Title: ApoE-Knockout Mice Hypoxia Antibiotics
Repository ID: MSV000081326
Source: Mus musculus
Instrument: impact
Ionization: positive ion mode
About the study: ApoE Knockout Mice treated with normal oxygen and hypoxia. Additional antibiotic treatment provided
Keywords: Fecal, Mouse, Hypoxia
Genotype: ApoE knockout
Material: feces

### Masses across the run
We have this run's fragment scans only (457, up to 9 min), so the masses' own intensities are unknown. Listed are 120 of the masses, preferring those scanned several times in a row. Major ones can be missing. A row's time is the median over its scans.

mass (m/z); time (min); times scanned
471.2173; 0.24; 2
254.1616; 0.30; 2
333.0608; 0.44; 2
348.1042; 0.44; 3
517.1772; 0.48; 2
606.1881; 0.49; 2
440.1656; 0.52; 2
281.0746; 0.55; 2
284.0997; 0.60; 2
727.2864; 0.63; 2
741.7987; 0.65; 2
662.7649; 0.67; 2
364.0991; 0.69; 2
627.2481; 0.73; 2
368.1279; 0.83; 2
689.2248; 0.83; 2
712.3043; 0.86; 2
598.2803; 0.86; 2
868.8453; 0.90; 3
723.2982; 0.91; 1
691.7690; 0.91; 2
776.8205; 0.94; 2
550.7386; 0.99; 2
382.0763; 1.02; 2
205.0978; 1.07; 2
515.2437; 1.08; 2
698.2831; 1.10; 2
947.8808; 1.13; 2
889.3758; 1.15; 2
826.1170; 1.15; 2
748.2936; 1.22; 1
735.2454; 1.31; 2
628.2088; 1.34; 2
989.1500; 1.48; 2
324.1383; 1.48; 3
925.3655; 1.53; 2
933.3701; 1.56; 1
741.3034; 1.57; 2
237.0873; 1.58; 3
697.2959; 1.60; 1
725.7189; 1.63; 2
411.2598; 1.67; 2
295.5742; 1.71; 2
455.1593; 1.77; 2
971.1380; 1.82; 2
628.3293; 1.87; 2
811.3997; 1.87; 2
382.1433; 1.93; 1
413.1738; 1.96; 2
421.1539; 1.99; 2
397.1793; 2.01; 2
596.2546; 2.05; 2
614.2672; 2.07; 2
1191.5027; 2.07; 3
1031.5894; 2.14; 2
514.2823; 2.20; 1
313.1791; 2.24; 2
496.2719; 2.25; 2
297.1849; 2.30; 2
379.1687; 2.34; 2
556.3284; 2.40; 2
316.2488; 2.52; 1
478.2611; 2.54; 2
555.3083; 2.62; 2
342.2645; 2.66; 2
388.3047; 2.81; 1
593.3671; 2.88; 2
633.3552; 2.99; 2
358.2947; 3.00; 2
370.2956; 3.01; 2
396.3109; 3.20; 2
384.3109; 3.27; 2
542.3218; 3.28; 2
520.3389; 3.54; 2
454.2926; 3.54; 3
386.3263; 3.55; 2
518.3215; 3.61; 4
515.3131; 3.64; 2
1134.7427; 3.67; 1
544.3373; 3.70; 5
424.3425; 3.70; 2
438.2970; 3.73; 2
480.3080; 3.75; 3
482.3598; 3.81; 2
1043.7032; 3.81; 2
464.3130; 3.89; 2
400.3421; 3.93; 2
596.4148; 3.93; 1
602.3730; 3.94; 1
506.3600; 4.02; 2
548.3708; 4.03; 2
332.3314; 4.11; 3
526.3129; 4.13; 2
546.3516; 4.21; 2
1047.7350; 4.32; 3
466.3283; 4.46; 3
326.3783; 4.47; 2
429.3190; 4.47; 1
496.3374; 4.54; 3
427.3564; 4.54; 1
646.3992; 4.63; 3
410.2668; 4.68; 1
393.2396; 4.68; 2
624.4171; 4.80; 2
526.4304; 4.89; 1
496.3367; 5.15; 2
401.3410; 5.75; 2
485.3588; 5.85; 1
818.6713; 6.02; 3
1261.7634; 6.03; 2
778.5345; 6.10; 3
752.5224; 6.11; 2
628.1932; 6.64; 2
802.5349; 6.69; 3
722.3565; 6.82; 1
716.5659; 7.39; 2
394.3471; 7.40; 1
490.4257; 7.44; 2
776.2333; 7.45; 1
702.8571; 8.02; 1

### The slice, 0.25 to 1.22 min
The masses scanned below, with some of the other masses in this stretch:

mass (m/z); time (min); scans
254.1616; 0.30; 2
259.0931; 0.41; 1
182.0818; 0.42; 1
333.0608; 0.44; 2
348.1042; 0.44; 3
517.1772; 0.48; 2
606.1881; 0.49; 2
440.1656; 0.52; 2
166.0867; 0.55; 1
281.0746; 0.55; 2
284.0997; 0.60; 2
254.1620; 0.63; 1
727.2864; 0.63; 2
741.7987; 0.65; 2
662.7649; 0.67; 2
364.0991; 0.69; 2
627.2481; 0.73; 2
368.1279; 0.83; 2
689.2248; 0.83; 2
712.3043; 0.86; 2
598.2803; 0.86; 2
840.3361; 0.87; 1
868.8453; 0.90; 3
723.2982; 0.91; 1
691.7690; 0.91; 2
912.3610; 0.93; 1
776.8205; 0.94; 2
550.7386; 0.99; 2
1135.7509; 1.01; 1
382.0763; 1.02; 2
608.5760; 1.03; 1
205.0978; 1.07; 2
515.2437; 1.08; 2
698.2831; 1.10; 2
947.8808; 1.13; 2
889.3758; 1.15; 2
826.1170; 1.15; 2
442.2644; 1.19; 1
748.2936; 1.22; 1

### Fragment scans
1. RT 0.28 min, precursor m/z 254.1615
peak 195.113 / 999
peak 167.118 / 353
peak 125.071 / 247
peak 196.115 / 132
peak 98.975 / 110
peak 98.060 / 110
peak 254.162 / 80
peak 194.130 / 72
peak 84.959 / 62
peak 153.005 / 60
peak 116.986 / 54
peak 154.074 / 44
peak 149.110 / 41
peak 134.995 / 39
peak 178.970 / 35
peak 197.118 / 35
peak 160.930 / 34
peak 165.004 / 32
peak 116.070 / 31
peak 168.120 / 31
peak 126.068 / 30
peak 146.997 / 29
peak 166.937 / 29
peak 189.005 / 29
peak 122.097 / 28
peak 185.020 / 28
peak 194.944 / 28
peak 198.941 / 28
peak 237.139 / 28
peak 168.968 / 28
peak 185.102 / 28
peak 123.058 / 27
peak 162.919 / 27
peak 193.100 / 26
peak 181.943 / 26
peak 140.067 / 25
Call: Tentatively Verpacamide A, NC(N)=NCCCC1NC(=O)C2CCCN2C1=O or a related isomer (C11H19N5O2, [M+H]+). (p = 0.64). Likely class: Carboxylic acids and derivatives.
Peak formulas, by exact mass:
- m/z 254.162 C11H20N5O2+ precursor
- m/z 195.113 C10H15N2O2+
- m/z 194.130 C10H16N3O+
- m/z 167.118 C9H15N2O+
- m/z 125.071 C6H9N2O+
- m/z 98.060 C5H8NO+

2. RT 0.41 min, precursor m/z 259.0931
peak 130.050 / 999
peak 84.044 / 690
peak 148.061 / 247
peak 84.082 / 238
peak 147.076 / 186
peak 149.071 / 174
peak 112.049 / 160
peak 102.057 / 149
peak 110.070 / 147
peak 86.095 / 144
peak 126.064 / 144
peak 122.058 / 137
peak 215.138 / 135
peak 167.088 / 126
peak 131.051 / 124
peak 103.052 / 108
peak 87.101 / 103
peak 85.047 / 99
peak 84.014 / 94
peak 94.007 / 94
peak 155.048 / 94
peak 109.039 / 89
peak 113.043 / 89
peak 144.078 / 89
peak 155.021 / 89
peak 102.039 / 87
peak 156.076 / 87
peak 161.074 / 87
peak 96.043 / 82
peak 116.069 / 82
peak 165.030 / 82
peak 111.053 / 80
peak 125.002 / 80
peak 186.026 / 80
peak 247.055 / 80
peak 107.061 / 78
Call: Best ion formula, uncertain: C10H15N2O6+. (p = 0.84).
Peak formulas, by exact mass:
- m/z 165.030 C7H5N2O3+
- m/z 149.071 C8H9N2O+
- m/z 148.061 C5H10NO4+
- m/z 147.076 C5H11N2O3+
- m/z 130.050 C5H8NO3+
- m/z 109.039 C5H5N2O+
- m/z 107.061 C6H7N2+
- m/z 84.044 C4H6NO+

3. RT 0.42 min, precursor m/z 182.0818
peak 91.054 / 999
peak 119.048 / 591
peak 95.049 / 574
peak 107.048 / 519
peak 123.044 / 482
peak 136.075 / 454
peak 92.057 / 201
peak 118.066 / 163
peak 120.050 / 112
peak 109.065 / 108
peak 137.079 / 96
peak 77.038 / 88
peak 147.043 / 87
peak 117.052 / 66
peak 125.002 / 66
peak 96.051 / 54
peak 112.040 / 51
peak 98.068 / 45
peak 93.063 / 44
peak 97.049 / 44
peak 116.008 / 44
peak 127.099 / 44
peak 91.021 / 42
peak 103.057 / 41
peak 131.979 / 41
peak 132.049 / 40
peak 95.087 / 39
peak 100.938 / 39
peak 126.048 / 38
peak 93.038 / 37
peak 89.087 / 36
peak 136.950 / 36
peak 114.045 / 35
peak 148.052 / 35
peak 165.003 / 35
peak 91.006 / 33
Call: Tentatively Tyrosine, NC(Cc1ccc(O)cc1)C(=O)O (C9H11NO3, [M+H]+). (p = 0.60). Likely class: Carboxylic acids and derivatives.
Peak formulas, by exact mass:
- m/z 136.075 C8H10NO+
- m/z 123.044 C7H7O2+
- m/z 118.066 C8H8N+
- m/z 112.040 C5H6NO2+
- m/z 109.065 C7H9O+
- m/z 107.048 C7H7O+
- m/z 95.049 C6H7O+
- m/z 91.054 C7H7+
- m/z 77.038 C6H5+
Candidates for C9H11NO3 [M+H]+, with the chance of each:
- Tyrosine, NC(Cc1ccc(O)cc1)C(=O)O: 0.60
- none of these: 0.40

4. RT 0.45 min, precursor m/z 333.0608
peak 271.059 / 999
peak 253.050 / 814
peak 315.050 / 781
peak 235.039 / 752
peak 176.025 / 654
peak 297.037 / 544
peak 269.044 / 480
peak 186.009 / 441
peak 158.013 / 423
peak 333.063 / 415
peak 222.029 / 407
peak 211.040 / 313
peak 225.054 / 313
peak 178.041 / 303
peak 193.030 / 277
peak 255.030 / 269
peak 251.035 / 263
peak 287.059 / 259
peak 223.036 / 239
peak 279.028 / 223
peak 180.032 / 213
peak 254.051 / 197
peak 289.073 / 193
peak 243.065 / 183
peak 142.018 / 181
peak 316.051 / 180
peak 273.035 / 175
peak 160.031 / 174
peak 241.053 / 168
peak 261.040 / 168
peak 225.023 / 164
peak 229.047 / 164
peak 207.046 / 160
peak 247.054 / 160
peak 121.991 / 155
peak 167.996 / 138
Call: Best ion formula, uncertain: C16H13O8+. Another ion of the same compound would help confirm this. (p = 0.52).
Peak formulas, by exact mass:
- m/z 333.063 C16H13O8+ precursor
- m/z 315.050 C16H11O7+
- m/z 289.073 C15H13O6+
- m/z 271.059 C15H11O5+
- m/z 269.044 C15H9O5+
- m/z 261.040 C13H9O6+
- m/z 253.050 C15H9O4+
- m/z 243.065 C14H11O4+
- m/z 225.054 C14H9O3+
- m/z 211.040 C13H7O3+

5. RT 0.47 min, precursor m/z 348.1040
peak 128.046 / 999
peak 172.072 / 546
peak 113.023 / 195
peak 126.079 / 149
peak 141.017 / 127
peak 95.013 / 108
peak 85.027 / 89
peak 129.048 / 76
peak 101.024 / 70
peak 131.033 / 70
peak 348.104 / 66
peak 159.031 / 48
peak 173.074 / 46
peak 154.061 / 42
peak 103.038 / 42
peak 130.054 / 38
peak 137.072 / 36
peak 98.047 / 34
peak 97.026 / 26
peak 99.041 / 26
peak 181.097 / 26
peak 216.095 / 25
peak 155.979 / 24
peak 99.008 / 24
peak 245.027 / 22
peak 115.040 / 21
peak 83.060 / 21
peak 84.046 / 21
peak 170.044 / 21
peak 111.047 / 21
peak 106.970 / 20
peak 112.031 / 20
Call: [M+H]+ of C12H17N3O9; probably Cc1ncc([N+](=O)[O-])n1CCOC1OC(C(=O)O)C(O)C(O)C1O or a near isomer. (p = 0.76). Likely class: Organooxygen compounds.
Peak formulas, by exact mass:
- m/z 348.104 C12H18N3O9+ precursor
- m/z 172.072 C6H10N3O3+
- m/z 154.061 C6H8N3O2+
- m/z 141.017 C4H3N3O3+•
- m/z 131.033 C5H7O4+
- m/z 128.046 C4H6N3O2+
- m/z 113.023 C5H5O3+
- m/z 101.024 C4H5O3+
- m/z 95.013 C5H3O2+

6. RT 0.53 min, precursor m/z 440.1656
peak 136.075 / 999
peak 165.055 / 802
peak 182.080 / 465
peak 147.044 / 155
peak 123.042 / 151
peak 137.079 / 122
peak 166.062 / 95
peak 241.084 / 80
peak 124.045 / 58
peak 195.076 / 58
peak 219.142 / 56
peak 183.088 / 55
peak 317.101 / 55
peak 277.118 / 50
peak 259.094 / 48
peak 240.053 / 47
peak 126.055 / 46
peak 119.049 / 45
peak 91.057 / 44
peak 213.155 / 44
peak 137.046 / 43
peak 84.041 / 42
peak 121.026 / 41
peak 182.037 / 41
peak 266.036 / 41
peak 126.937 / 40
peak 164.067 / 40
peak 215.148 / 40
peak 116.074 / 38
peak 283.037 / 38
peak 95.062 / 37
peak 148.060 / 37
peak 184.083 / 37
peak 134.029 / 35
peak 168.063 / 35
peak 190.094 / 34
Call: C19H26N3O9+; most likely C19H25N3O9 as [M+H]+. No structure assigned.

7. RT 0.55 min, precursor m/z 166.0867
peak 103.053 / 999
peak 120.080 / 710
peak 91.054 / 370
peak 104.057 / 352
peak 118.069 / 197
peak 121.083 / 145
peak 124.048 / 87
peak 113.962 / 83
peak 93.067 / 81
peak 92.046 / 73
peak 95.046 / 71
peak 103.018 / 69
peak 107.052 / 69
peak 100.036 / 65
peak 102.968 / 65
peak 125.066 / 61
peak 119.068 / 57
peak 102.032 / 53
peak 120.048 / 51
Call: C9H12NO2+; most likely C9H11NO2 as [M+H]+. No structure assigned. This scan alone may not settle the call. (p = 0.81).
Peak formulas, by exact mass:
- m/z 120.080 C8H10N+
- m/z 103.053 C8H7+
- m/z 91.054 C7H7+
Candidates for C9H11NO2 [M+H]+, with the chance of each:
- Phenylalanine, NC(Cc1ccccc1)C(=O)O: 0.27
- none of these: 0.73

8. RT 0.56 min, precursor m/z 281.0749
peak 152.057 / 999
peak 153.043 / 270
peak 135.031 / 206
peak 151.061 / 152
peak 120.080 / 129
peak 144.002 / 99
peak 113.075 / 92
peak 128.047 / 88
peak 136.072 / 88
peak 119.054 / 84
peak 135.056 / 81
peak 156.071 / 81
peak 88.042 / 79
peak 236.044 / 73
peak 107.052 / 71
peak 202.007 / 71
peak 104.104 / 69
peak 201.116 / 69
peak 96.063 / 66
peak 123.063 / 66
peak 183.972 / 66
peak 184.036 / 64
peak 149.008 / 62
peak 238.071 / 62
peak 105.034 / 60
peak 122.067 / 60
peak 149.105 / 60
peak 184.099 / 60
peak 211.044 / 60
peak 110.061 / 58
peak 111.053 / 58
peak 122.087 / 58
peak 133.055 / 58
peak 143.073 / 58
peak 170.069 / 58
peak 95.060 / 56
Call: Low-mass fragments fit 120.080 C8H10N+, 110.061 C6H8NO+, 95.060 C5H7N2+.

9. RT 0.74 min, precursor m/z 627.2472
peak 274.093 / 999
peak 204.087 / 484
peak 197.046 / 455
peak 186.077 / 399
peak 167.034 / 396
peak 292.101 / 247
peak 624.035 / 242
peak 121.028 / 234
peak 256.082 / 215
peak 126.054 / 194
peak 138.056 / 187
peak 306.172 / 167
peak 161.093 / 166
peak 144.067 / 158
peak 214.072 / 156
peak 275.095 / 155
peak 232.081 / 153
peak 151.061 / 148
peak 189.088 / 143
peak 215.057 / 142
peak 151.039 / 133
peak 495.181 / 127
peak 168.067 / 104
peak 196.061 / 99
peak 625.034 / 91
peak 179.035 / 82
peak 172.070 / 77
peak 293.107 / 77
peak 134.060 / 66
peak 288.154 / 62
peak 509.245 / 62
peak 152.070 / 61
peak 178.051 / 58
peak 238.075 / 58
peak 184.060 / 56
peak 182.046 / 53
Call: Low-mass fragments fit 144.067 C6H10NO3+, 138.056 C7H8NO2+.

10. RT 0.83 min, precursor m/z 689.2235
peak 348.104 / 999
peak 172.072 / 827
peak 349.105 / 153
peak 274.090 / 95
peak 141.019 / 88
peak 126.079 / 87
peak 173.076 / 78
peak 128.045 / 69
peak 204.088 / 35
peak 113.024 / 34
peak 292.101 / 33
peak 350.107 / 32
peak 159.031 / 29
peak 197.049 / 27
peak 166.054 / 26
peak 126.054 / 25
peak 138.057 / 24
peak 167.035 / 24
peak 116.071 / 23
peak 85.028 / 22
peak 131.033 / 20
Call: Best ion formula, uncertain: C25H41N2O20+. (p = 0.79). Likely class: Organooxygen compounds. This scan alone may not settle the call.
Peak formulas, by exact mass:
- m/z 348.104 C24H14NO2+

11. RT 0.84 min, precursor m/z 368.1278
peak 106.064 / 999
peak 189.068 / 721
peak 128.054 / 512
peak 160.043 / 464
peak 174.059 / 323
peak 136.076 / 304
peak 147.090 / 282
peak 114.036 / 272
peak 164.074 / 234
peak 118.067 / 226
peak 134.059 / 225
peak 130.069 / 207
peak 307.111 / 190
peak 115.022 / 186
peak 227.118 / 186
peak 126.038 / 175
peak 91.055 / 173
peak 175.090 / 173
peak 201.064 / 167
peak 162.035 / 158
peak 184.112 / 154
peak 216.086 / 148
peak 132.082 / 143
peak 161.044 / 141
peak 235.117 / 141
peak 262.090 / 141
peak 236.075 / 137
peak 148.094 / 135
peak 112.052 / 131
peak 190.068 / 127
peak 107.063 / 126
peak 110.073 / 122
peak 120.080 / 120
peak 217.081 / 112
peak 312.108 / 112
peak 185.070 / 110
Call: Tentatively CC1(C)SC(C(NC(=O)C(N)c2ccccc2)C(=O)O)NC1C(=O)O or a related isomer (C16H21N3O5S, [M+H]+). (p = 0.51).
Peak formulas, by exact mass:
- m/z 307.111 C15H19N2O3S+
- m/z 262.090 C14H16NO2S+
- m/z 236.075 C12H14NO2S+
- m/z 227.118 C14H15N2O+
- m/z 217.081 C8H13N2O5+
- m/z 201.064 C8H11NO5+•
- m/z 190.068 C11H12NS+
- m/z 185.070 C11H9N2O+
- m/z 184.112 C13H14N+
- m/z 175.090 C7H15N2OS+
- m/z 174.059 C7H12NO2S+
- m/z 164.074 C6H14NO2S+
- m/z 160.043 C6H10NO2S+
- m/z 136.076 C8H10NO+
- m/z 132.082 C9H10N+
- m/z 130.069 C6H12NS+
- m/z 128.054 C6H10NS+
- m/z 120.080 C8H10N+
- m/z 115.022 C5H7OS+
- m/z 106.064 C7H8N+
- m/z 91.055 C7H7+

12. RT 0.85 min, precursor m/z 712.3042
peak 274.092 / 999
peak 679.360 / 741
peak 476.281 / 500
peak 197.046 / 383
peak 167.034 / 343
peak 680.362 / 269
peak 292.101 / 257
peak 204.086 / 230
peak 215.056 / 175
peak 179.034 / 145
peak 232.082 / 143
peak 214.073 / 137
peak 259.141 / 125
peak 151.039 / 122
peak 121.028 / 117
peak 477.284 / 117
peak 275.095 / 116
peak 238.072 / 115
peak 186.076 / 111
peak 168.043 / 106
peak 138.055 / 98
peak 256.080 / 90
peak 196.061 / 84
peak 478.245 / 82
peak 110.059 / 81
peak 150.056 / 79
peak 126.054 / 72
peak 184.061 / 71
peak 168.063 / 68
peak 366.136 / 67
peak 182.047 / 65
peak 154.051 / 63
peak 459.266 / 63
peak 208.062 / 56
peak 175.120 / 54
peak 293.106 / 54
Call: Low-mass fragments fit 154.051 C7H8NO3+, 138.055 C7H8NO2+.

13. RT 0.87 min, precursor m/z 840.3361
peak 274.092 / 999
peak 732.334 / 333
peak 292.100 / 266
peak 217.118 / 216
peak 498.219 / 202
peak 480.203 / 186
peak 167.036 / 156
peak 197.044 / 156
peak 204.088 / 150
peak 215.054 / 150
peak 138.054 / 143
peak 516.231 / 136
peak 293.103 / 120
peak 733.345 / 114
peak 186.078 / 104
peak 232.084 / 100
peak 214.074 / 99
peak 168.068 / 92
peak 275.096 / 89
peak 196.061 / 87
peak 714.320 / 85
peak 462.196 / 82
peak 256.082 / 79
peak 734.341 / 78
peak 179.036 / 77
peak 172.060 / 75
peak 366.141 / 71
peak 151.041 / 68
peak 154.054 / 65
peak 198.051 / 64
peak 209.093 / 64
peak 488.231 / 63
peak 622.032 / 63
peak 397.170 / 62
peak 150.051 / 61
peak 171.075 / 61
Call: Losses from the precursor: C12H20O10 to 516.231.

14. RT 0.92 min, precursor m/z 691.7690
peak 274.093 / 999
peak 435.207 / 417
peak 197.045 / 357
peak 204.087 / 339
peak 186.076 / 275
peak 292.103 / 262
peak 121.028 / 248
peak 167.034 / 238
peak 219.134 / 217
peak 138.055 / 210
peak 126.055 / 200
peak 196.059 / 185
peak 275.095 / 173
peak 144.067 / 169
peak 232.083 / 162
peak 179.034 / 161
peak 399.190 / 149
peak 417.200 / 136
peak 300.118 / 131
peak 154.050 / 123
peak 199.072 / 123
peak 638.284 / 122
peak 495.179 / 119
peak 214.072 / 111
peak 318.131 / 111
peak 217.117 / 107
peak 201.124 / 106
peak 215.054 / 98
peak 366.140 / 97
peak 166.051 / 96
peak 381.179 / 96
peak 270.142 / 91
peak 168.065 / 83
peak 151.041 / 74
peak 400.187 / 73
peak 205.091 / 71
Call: Low-mass fragments fit 126.055 C6H8NO2+.

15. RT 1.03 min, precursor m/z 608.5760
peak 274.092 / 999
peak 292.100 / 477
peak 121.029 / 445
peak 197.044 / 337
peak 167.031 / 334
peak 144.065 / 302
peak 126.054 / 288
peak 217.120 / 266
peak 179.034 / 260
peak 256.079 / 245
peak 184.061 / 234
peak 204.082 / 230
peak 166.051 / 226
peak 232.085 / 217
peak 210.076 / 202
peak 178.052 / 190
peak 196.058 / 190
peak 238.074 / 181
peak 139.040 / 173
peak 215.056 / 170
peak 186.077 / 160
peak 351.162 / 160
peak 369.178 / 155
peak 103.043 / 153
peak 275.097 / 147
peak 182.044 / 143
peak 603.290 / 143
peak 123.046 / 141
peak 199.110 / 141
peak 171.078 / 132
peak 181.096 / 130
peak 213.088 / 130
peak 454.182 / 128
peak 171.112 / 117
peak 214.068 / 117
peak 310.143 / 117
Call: Low-mass fragments fit 144.065 C6H10NO3+, 139.040 C7H7O3+.

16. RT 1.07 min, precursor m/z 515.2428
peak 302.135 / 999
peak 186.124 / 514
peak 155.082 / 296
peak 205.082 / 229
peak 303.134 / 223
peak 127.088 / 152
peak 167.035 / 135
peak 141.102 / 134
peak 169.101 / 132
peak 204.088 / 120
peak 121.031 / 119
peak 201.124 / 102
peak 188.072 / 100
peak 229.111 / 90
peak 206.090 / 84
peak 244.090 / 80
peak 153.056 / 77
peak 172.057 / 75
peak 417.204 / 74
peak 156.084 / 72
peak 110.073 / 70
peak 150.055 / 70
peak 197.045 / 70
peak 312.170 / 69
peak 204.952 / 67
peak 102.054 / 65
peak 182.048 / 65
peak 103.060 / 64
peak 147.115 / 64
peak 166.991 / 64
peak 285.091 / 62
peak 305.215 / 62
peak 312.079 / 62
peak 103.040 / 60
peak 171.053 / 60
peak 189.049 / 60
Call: C21H35N6O9+; most likely C21H34N6O9 as [M+H]+. No structure assigned. This scan alone may not settle the call. (p = 0.78).
Peak formulas, by exact mass:
- m/z 312.170 C18H22N3O2+
- m/z 312.079 C7H14N5O9+
- m/z 303.134 C16H19N2O4+
- m/z 302.135 C12H20N3O6+
- m/z 205.082 C7H13N2O5+
- m/z 201.124 C9H17N2O3+
- m/z 188.072 C11H10NO2+
- m/z 186.124 C8H16N3O2+
- m/z 169.101 C13H13+
- m/z 155.082 C7H11N2O2+
- m/z 153.056 C8H9O3+
- m/z 150.055 C8H8NO2+
- m/z 141.102 C7H13N2O+
- m/z 127.088 C6H11N2O+
- m/z 103.040 C4H7O3+
Candidates for C21H34N6O9 [M+H]+, with the chance of each:
- CC(C)C(NC(=O)C(N)CC(N)=O)C(=O)N1CCCC1C(=O)NCC(=O)NC(CCC(=O)O)C(=O)O (in silico): 0.15
- none of these: 0.85

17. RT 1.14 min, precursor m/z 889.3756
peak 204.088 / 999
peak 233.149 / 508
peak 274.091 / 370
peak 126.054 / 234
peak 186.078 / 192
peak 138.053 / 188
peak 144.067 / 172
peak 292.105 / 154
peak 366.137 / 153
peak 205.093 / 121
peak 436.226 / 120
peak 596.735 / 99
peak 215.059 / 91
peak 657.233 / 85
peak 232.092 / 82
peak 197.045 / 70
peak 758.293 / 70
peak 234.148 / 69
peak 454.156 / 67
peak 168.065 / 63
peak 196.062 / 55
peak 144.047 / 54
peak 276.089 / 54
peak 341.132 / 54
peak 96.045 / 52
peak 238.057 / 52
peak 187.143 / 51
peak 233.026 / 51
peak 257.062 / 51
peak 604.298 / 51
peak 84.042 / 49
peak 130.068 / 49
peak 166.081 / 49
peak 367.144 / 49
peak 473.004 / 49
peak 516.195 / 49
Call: Best ion formula, uncertain: C35H61N4O22+. (p = 0.71).
Peak formulas, by exact mass:
- m/z 604.298 C28H46NO13+
- m/z 292.105 C14H16N2O5+•
- m/z 257.062 C6H13N2O9+
- m/z 238.057 C7H12NO8+
- m/z 234.148 C14H20NO2+
- m/z 233.149 C10H21N2O4+
- m/z 233.026 C3H9N2O10+
- m/z 232.092 C8H14N3O5+
- m/z 204.088 C11H12N2O2+•
- m/z 197.045 C9H9O5+
- m/z 186.078 C11H10N2O+•
- m/z 168.065 C8H10NO3+
- m/z 126.054 C6H8NO2+
- m/z 96.045 C5H6NO+

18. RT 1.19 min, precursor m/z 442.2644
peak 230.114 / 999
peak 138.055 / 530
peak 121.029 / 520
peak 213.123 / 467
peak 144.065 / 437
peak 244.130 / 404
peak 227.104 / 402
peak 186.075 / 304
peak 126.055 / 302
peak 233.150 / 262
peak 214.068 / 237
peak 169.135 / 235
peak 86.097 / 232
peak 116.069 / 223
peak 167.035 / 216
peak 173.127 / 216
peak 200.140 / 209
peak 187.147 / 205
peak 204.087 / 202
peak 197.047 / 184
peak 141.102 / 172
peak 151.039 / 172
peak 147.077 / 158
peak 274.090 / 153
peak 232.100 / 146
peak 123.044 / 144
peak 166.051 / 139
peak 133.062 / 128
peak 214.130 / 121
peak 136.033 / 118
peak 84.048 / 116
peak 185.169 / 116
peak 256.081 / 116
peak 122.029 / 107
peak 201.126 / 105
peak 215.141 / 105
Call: Best ion formula, uncertain: C20H36N5O6+. The call may need more than this one scan. (p = 0.59).
Peak formulas, by exact mass:
- m/z 274.090 C9H14N4O6+•
- m/z 233.150 C10H21N2O4+
- m/z 232.100 C16H12N2+•
- m/z 230.114 C9H16N3O4+
- m/z 227.104 C10H15N2O4+
- m/z 215.141 C13H17N3+•
- m/z 214.130 C8H16N5O2+
- m/z 213.123 C10H17N2O3+
- m/z 200.140 C9H18N3O2+
- m/z 197.047 C12H7NO2+•
- m/z 186.075 C6H10N4O3+•
- m/z 151.039 C8H7O3+
- m/z 147.077 C5H11N2O3+
- m/z 144.065 C6H10NO3+
- m/z 141.102 C7H13N2O+
- m/z 138.055 C7H8NO2+
- m/z 133.062 C4H9N2O3+
- m/z 126.055 C6H8NO2+
- m/z 123.044 C7H7O2+
- m/z 121.029 C7H5O2+
- m/z 86.097 C5H12N+

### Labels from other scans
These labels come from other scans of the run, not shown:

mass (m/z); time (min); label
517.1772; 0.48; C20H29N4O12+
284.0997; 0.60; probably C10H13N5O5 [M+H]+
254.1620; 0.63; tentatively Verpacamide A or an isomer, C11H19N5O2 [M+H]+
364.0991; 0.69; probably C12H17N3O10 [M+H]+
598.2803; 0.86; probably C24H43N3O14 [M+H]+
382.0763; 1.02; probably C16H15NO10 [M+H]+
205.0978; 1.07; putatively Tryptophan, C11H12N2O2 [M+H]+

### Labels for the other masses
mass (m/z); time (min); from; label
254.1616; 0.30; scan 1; tentatively Verpacamide A or an isomer, C11H19N5O2 [M+H]+
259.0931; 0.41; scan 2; tentatively C10H15N2O6+
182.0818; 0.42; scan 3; tentatively Tyrosine, C9H11NO3 [M+H]+
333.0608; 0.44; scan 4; tentatively C16H13O8+
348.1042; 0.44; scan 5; likely Cc1ncc([N+](=O)[O-])n1CCOC1OC(C(=O)O)C(O)C(O)C1O or an isomer, C12H17N3O9 [M+H]+
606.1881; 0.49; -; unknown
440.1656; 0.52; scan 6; probably C19H25N3O9 [M+H]+
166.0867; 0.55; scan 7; probably C9H11NO2 [M+H]+
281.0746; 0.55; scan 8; unknown
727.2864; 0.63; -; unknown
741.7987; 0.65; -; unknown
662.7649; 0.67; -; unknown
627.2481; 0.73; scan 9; unknown
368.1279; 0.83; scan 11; tentatively CC1(C)SC(C(NC(=O)C(N)c2ccccc2)C(=O)O)NC1C(=O)O or an isomer, C16H21N3O5S [M+H]+
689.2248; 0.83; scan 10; tentatively C25H41N2O20+
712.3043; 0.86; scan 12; unknown
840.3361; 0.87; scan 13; unknown
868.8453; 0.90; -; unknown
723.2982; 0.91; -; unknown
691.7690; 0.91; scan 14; unknown
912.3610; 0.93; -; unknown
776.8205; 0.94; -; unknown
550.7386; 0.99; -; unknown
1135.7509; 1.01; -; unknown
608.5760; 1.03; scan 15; unknown
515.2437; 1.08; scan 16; probably C21H34N6O9 [M+H]+
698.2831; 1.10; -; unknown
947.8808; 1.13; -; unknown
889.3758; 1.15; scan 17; tentatively C35H61N4O22+
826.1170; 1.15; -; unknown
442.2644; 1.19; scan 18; tentatively C20H36N5O6+
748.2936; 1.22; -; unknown